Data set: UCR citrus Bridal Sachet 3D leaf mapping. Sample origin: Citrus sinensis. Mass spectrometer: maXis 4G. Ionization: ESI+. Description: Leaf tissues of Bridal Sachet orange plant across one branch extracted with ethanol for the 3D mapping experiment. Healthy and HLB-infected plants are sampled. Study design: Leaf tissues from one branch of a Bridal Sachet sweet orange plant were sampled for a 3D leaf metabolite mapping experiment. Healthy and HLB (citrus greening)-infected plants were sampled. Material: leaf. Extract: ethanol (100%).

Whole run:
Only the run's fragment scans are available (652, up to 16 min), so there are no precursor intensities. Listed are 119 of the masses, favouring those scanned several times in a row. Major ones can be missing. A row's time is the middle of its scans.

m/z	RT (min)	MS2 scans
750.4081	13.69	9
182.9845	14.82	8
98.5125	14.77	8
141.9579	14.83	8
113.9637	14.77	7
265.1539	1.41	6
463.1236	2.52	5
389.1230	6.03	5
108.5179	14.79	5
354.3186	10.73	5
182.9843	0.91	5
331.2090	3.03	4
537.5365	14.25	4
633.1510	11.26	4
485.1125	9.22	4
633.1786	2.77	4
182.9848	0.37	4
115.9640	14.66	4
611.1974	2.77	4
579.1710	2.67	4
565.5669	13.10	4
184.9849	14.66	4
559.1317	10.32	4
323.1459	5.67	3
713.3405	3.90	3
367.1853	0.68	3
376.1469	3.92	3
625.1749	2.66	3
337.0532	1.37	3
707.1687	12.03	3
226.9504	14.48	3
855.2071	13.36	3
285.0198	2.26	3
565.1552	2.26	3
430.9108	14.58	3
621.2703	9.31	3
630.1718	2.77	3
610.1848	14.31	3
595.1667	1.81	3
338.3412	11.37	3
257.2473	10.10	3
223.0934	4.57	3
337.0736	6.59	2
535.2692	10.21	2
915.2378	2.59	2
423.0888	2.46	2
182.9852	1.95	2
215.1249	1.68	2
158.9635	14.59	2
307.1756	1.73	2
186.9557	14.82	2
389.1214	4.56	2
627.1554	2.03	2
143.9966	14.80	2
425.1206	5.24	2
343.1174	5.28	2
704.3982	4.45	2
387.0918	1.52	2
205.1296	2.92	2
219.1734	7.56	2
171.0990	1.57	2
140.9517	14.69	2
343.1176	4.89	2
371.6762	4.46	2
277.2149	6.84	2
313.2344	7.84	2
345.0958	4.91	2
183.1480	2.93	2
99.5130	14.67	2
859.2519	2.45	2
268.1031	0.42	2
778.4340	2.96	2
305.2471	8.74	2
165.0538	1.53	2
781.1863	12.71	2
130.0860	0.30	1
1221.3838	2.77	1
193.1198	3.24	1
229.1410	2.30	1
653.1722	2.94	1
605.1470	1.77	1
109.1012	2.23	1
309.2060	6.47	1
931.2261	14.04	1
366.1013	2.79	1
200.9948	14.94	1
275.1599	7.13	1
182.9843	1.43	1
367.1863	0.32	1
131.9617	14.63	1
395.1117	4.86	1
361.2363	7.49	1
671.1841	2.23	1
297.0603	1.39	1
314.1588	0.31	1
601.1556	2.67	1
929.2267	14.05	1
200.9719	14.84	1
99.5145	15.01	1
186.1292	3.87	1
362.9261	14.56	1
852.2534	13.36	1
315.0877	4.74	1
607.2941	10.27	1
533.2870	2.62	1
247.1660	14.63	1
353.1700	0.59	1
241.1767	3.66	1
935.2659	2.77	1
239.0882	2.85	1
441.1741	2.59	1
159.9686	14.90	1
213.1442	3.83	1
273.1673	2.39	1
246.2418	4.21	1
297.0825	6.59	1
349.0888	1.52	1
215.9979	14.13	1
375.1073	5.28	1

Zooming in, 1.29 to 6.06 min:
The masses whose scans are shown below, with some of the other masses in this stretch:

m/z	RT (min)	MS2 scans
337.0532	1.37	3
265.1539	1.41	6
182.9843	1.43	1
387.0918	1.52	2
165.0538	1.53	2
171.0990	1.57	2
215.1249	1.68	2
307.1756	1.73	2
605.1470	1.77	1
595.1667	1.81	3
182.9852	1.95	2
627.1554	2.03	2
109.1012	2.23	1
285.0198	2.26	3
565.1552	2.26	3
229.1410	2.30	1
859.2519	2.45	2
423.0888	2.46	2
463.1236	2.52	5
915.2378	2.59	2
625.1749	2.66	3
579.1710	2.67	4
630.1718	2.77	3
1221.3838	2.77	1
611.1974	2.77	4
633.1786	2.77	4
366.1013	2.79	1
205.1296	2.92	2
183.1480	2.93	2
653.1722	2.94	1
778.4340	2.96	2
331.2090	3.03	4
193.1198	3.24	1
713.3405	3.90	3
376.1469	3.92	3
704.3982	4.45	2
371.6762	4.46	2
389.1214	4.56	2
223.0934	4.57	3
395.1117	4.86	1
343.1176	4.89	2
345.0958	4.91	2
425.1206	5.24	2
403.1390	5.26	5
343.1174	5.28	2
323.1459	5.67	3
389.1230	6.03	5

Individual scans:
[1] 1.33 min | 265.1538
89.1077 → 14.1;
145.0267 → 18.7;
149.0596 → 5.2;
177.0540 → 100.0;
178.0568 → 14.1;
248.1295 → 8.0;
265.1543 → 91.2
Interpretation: Putatively Feruloylputrescine (C14H20N2O3, [M+H]+): COc1cc(C=CC(=O)NCCCCN)ccc1O. Belongs to Cinnamic acids and derivatives.
Peaks:
  89.1077 C4H13N2+ (piece *NCCCCN)
  145.0267 C9H5O2+
  149.0596 C9H9O2+ (piece *C=Cc1ccc(O)c(OC)c1)
  177.0540 C10H9O3+ feruloyl acylium
  248.1295 C14H18NO3+ (loss of NH3)
  265.1543 C14H21N2O3+ precursor

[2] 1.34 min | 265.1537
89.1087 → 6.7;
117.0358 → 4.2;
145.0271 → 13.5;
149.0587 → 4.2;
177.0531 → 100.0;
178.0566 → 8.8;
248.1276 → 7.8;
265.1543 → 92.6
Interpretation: Putatively Feruloylputrescine (C14H20N2O3, [M+H]+): COc1cc(C=CC(=O)NCCCCN)ccc1O. (Phenylpropanoids and polyketides / Cinnamic acids and derivatives).
Peaks:
  145.0271 C9H5O2+
  149.0587 C9H9O2+ (piece *C=Cc1ccc(O)c(OC)c1)
  177.0531 C10H9O3+ feruloyl acylium
  248.1276 C14H18NO3+ (loss of NH3)
  265.1543 C14H21N2O3+ precursor

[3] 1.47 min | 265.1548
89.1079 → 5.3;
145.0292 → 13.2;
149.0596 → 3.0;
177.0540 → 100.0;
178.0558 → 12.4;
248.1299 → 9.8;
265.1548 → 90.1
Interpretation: [M+H]+ of Feruloylputrescine (C14H20N2O3); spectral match. COc1cc(C=CC(=O)NCCCCN)ccc1O. Class: Phenylpropanoids and polyketides > Cinnamic acids and derivatives.
Peaks:
  89.1079 C4H13N2+ (piece *NCCCCN)
  145.0292 C9H5O2+
  149.0596 C9H9O2+ (piece *C=Cc1ccc(O)c(OC)c1)
  177.0540 C10H9O3+ feruloyl acylium
  265.1548 C14H21N2O3+ precursor

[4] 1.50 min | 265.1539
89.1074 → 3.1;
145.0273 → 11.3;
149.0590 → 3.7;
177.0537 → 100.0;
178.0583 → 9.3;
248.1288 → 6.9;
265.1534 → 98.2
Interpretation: Feruloylputrescine, COc1cc(C=CC(=O)NCCCCN)ccc1O; C14H20N2O3, [M+H]+. No standard was run. (p = 0.98). Class: Cinnamic acids and derivatives.
Peaks:
  145.0273 C9H5O2+
  177.0537 C10H9O3+ feruloyl acylium
  248.1288 C14H18NO3+ (loss of NH3)
  265.1534 C14H21N2O3+ precursor
Chance of each structure for C14H20N2O3 [M+H]+:
  Feruloylputrescine, COc1cc(C=CC(=O)NCCCCN)ccc1O 98%
  none of these 2%

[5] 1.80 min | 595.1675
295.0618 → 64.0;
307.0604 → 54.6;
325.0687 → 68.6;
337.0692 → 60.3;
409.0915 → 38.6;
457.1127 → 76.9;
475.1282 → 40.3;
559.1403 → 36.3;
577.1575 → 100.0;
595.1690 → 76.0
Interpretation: Level 3: C27H30O15 | [M+H]+ | Vicenin 2 or isomer | O=c1cc(-c2ccc(O)cc2)oc2c(C3OC(CO)C(O)C(O)C3O)c(O)c(C3OC(CO)C(O)C(O)C3O)c(O)c12 The isomer 5,7-dihydroxy-3-(4-hydroxyphenyl)-6,8-bis[3,4,5-trihydroxy-6-(hydroxymethyl)oxan-2-yl]chromen-4-one (O=c1c(-c2ccc(O)cc2)coc2c(C3OC(CO)C(O)C(O)C3O)c(O)c(C3OC(CO)C(O)C(O)C3O)c(O)c12) fits about as well. Class: Flavonoids.
Peaks:
  295.0618 C17H11O5+
  307.0604 C18H11O5+
  325.0687 C18H13O6+
  337.0692 C19H13O6+
  559.1403 C27H27O13+ (loss of 2 H2O)
  577.1575 C27H29O14+ (loss of H2O)
  595.1690 C27H31O15+ precursor

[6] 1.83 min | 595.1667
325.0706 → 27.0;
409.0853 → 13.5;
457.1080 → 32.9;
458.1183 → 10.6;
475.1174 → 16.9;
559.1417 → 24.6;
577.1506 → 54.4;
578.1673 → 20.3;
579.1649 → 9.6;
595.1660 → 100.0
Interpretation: Composition C27H31O15+; not identified further. (p = 1.00).
Peaks:
  325.0706 C18H13O6+
  457.1080 C23H21O10+
  475.1174 C23H23O11+
  559.1417 C27H27O13+ (loss of 2 H2O)
  577.1506 C27H29O14+ (loss of H2O)
  595.1660 C27H31O15+ precursor

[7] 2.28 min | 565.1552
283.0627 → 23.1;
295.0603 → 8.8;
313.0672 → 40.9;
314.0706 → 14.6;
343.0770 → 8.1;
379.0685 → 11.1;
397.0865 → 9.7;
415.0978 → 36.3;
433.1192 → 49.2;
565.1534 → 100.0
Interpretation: C26H29O14+; most likely C26H28O14 as [M+H]+. No structure assigned. (p = 0.99).
Peaks:
  283.0627 C9H15O10+
  295.0603 C17H11O5+
  313.0672 C17H13O6+
  343.0770 C18H15O7+
  397.0865 C21H17O8+
  415.0978 C21H19O9+
  565.1534 C26H29O14+ precursor

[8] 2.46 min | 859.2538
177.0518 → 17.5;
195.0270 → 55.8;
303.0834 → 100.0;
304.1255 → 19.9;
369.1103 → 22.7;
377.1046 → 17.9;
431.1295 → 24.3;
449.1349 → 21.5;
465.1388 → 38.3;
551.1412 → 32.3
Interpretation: Tentative composition C37H47O23+. A better scan would help confirm this. (p = 0.81).
Peaks:
  195.0270 C9H7O5+
  303.0834 C16H15O6+
  369.1103 C24H17O4+
  377.1046 C15H21O11+

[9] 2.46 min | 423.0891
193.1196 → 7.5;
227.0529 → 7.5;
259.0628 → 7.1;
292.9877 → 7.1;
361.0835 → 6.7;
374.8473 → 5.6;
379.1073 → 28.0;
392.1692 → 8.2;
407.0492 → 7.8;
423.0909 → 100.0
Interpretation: Tentative composition C17H20NaO11+. A better scan would help confirm this.

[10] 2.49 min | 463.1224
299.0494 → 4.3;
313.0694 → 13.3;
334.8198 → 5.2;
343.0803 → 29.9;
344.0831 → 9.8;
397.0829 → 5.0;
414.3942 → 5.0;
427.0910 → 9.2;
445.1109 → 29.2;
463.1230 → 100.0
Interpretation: Tentative composition C22H23O11+. (p = 0.79). Class: Flavonoids.
Peaks:
  313.0694 C17H13O6+
  343.0803 C18H15O7+
  445.1109 C22H21O10+ (loss of H2O)
  463.1230 C22H23O11+ precursor

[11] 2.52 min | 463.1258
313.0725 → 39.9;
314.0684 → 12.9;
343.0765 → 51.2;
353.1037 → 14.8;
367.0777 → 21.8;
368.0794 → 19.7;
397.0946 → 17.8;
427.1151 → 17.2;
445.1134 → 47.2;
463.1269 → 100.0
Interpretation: Neutral losses: H2O to 445.1134. Formula: undetermined. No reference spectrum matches.

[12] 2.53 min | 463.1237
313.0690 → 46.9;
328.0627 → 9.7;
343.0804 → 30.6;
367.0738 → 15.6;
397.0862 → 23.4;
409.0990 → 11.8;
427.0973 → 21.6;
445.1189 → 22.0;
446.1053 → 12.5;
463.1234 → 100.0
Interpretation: Composition C22H23O11+; not identified further.

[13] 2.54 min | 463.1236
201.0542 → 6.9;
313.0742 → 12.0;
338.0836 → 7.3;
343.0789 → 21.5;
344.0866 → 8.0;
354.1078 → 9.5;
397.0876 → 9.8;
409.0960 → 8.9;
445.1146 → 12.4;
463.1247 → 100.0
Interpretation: Composition C22H23O11+; not identified further. (p = 0.94).
Peaks:
  201.0542 C12H9O3+
  313.0742 C10H17O11+
  343.0789 C18H15O7+
  397.0876 C21H17O8+
  445.1146 C22H21O10+ (loss of H2O)
  463.1247 C22H23O11+ precursor

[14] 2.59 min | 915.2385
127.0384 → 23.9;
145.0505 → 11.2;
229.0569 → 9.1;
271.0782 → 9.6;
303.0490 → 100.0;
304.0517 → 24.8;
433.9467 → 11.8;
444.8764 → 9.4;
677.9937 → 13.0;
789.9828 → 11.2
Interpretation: [M+H-2H2O]+ of C39H50O27; a weak lead is O=c1c(OC2OC(CO)C(O)C(O)C2OC2OC(CO)C(O)C(O)C2OC2OC(CO)C(O)C(O)C2OC2OC(CO)C(O)C(O)C2O)c(-c2ccc(O)c(O)c2)oc2cc(O)cc(O)c12 or something close to it. (p = 0.50). Class: Flavonoids.
Peaks:
  127.0384 C6H7O3+
  145.0505 C6H9O4+
  271.0782 C12H15O7+
  303.0490 C15H11O7+

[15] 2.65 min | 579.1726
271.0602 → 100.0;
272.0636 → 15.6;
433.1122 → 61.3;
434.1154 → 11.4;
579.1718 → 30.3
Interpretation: [M+H]+ of C27H30O14; a weak lead is Isorhoifolin, CC1OC(OCC2OC(Oc3cc(O)c4c(=O)cc(-c5ccc(O)cc5)oc4c3)C(O)C(O)C2O)C(O)C(O)C1O or something close to it. (p = 0.68).
Peaks:
  271.0602 C15H11O5+
  433.1122 C21H21O10+
  579.1718 C27H31O14+ precursor

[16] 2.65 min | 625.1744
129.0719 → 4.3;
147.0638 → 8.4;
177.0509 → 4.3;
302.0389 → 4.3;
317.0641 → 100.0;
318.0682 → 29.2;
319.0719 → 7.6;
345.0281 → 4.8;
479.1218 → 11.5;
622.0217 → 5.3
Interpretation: Composition C28H33O16+; not identified further. (p = 1.00). Class: Flavonoids.
Peaks:
  147.0638 C6H11O4+
  317.0641 C16H13O7+
  345.0281 C9H13O14+

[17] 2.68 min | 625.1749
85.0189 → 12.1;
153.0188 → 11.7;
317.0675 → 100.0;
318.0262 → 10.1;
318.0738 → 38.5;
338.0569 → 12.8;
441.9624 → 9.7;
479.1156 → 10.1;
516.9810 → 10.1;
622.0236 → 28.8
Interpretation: Composition C28H33O16+; not identified further. (p = 0.98). Class: Flavonoids.
Peaks:
  153.0188 C7H5O4+
  479.1156 C22H23O12+

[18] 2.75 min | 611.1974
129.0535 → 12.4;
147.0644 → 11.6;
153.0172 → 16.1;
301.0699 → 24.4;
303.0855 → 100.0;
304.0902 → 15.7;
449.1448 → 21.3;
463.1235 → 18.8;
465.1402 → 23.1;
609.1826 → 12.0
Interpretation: Tentative: Hesperidin (C28H34O15, [M+H]+), COc1ccc(C2CC(=O)c3c(O)cc(OC4OC(COC5OC(C)C(O)C(O)C5O)C(O)C(O)C4O)cc3O2)cc1O, or a close isomer. Alternative with the same formula: 7-[(2-O-alpha-L-Rhamnopyranosyl-beta-D-glucopyranosyl)oxy]-4',5-dihydroxy-3'-methoxyflavanone (COc1cc(C2CC(=O)c3c(O)cc(OC4OC(CO)C(O)C(O)C4OC4OC(C)C(O)C(O)C4O)cc3O2)ccc1O). Class: Flavonoids.
Peaks:
  129.0535 C6H9O3+
  147.0644 C6H11O4+
  153.0172 C7H5O4+
  303.0855 C16H15O6+
  449.1448 C22H25O10+
  465.1402 C22H25O11+

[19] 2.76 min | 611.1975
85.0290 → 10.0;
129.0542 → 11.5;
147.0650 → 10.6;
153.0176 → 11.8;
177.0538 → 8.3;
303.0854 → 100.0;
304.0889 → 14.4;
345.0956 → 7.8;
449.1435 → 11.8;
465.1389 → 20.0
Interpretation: Hesperidin, C28H34O15, [M+H]+, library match (level 2). SMILES C1(O)C(Oc2cc(O)c3c(c2)OC(c2ccc(OC)c(O)c2)CC3=O)OC(COC2OC(C)C(O)C(O)C2O)C(O)C1O Alternative with the same formula: 7-[(2-O-alpha-L-Rhamnopyranosyl-beta-D-glucopyranosyl)oxy]-4',5-dihydroxy-3'-methoxyflavanone (COc1cc(C2CC(=O)c3c(O)cc(OC4OC(CO)C(O)C(O)C4OC4OC(C)C(O)C(O)C4O)cc3O2)ccc1O). Compound class: Phenylpropanoids and polyketides > Flavonoids.
Peaks:
  85.0290 C4H5O2+
  129.0542 C6H9O3+
  147.0650 C6H11O4+
  153.0176 C7H5O4+
  177.0538 C10H9O3+
  303.0854 C16H15O6+
  345.0956 C18H17O7+
  449.1435 C22H25O10+
  465.1389 C22H25O11+

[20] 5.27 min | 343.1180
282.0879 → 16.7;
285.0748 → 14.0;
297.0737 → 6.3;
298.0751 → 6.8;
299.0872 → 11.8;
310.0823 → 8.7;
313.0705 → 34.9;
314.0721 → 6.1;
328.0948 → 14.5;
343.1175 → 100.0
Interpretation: C19H18O6, [M+H]+: Scutellarein tetramethyl ether or an isomer (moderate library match). COc1ccc(-c2cc(=O)c3c(OC)c(OC)c(OC)cc3o2)cc1 Alternative with the same formula: zapotin (COc1cccc(OC)c1-c1cc(=O)c2c(OC)c(OC)ccc2o1). Compound class: Phenylpropanoids and polyketides > Flavonoids.
Peaks:
  285.0748 C16H13O5+ (loss of C3H6O)
  297.0737 C17H13O5+ (loss of C2H6O)
  313.0705 C17H13O6+ (loss of C2H6)
  343.1175 C19H19O6+ precursor

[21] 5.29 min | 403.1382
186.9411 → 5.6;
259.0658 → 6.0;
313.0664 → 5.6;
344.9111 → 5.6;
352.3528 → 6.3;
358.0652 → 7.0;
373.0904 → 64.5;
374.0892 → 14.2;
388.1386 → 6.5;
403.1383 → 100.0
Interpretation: C21H23O8+; most likely C21H22O8 as [M+H]+. No structure assigned. (p = 0.94). Class: Flavonoids.
Peaks:
  313.0664 C17H13O6+ (loss of C4H10O2)
  373.0904 C19H17O8+ (loss of C2H6)
  403.1383 C21H23O8+ precursor
Chance of each structure for C21H22O8 [M+H]+:
  Nobiletin, COc1ccc(-c2cc(=O)c3c(OC)c(OC)c(OC)c(OC)c3o2)cc1OC 14%
  Hexamethylquercetagetin, COc1ccc(-c2oc3cc(OC)c(OC)c(OC)c3c(=O)c2OC)cc1OC 4%
  COc1ccc(OC)c(-c2cc(=O)c3c(OC)c(OC)c(OC)c(OC)c3o2)c1 4%
  none of these 78%

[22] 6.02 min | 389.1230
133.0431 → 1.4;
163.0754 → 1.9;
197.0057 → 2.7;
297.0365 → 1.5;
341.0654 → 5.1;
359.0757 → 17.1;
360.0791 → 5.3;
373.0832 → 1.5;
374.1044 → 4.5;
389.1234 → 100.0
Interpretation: C20H21O8+; most likely C20H20O8 as [M+H]+. No structure assigned. (p = 0.94). Class: Flavonoids.
Peaks:
  163.0754 C10H11O2+
  197.0057 C8H5O6+
  341.0654 C18H13O7+
  359.0757 C18H15O8+ (loss of C2H6)
  389.1234 C20H21O8+ precursor
Chance of each structure for C20H20O8 [M+H]+:
  UNII-8YB4C23QVN, COc1ccc(-c2cc(=O)c3c(OC)c(OC)c(O)c(OC)c3o2)cc1OC 7%
  5-Demethylnobiletin, COc1ccc(-c2cc(=O)c3c(O)c(OC)c(OC)c(OC)c3o2)cc1OC 7%
  none of these 86%

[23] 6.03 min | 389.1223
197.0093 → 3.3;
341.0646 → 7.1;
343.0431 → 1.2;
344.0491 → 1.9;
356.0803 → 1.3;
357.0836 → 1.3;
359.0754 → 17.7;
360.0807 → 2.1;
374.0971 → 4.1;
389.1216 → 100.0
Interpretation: [M+H]+ of C20H20O8. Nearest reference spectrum 5-Demethylnobiletin, COc1ccc(-c2cc(=O)c3c(O)c(OC)c(OC)c(OC)c3o2)cc1OC; the fit is partial, so an isomer is as likely. (Phenylpropanoids and polyketides / Flavonoids).
Peaks:
  197.0093 C8H5O6+
  341.0646 C18H13O7+
  359.0754 C18H15O8+ (loss of C2H6)
  389.1216 C20H21O8+ precursor

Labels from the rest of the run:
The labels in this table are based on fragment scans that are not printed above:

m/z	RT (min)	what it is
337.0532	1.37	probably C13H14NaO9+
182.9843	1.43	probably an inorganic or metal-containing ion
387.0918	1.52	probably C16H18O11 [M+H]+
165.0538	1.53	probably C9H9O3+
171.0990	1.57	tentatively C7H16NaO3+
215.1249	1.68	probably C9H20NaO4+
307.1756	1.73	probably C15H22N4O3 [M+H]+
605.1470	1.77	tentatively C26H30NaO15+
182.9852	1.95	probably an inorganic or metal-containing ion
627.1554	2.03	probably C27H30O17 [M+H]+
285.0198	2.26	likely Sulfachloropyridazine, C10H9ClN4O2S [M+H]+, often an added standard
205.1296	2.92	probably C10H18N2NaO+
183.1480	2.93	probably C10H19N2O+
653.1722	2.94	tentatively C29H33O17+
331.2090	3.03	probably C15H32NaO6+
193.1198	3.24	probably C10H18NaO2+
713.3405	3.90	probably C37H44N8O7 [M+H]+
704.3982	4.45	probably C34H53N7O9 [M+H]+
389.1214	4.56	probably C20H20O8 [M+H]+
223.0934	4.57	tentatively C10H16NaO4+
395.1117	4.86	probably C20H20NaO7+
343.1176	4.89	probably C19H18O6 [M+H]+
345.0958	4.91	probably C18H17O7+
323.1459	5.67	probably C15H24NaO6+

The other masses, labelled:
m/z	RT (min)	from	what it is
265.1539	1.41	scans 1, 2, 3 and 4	putatively Feruloylputrescine, C14H20N2O3 [M+H]+
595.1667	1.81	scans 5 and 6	tentatively Vicenin 2 or an isomer, C27H30O15 [M+H]+
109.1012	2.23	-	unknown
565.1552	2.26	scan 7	probably C26H28O14 [M+H]+
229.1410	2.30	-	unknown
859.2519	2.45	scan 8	tentatively C37H47O23+
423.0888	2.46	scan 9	tentatively C17H20NaO11+
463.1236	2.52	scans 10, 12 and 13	tentatively C22H23O11+
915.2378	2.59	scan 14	tentatively O=c1c(OC2OC(CO)C(O)C(O)C2OC2OC(CO)C(O)C(O)C2OC2OC(CO)C(O)C(O)C2OC2OC(CO)C(O)C(O)C2O)c(-c2ccc(O)c(O)c2)oc2cc(O)cc(O)c12 or an isomer, C39H50O27 [M+H-2H2O]+
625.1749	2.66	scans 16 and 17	C28H33O16+
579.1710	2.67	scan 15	tentatively Isorhoifolin or an isomer, C27H30O14 [M+H]+
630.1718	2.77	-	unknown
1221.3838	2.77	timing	probably [2M+H]+ of the molecule that gives 611.1974 (putatively Hesperidin or an isomer)
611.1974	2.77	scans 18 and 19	putatively Hesperidin or an isomer, C28H34O15 [M+H]+
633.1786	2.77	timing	probably [M+Na]+ of the molecule that gives 611.1974 (putatively Hesperidin or an isomer)
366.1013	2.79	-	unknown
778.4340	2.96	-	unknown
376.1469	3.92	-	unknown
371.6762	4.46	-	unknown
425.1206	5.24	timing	probably [M+Na]+ of the molecule that gives 403.1390 (C21H22O8)
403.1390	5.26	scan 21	probably C21H22O8 [M+H]+
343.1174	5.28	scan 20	tentatively Scutellarein tetramethyl ether or an isomer, C19H18O6 [M+H]+
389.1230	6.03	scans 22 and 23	tentatively 5-Demethylnobiletin or an isomer, C20H20O8 [M+H]+

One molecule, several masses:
- At 2.77 min, 3 masses probably come from one molecule, putatively Hesperidin or an isomer (C28H34O15): 611.1974 [M+H]+, 633.1786 [M+Na]+ and 1221.3838 [2M+H]+.
- At 5.26 min, 2 masses probably come from one molecule, C21H22O8: 403.1390 [M+H]+ and 425.1206 [M+Na]+.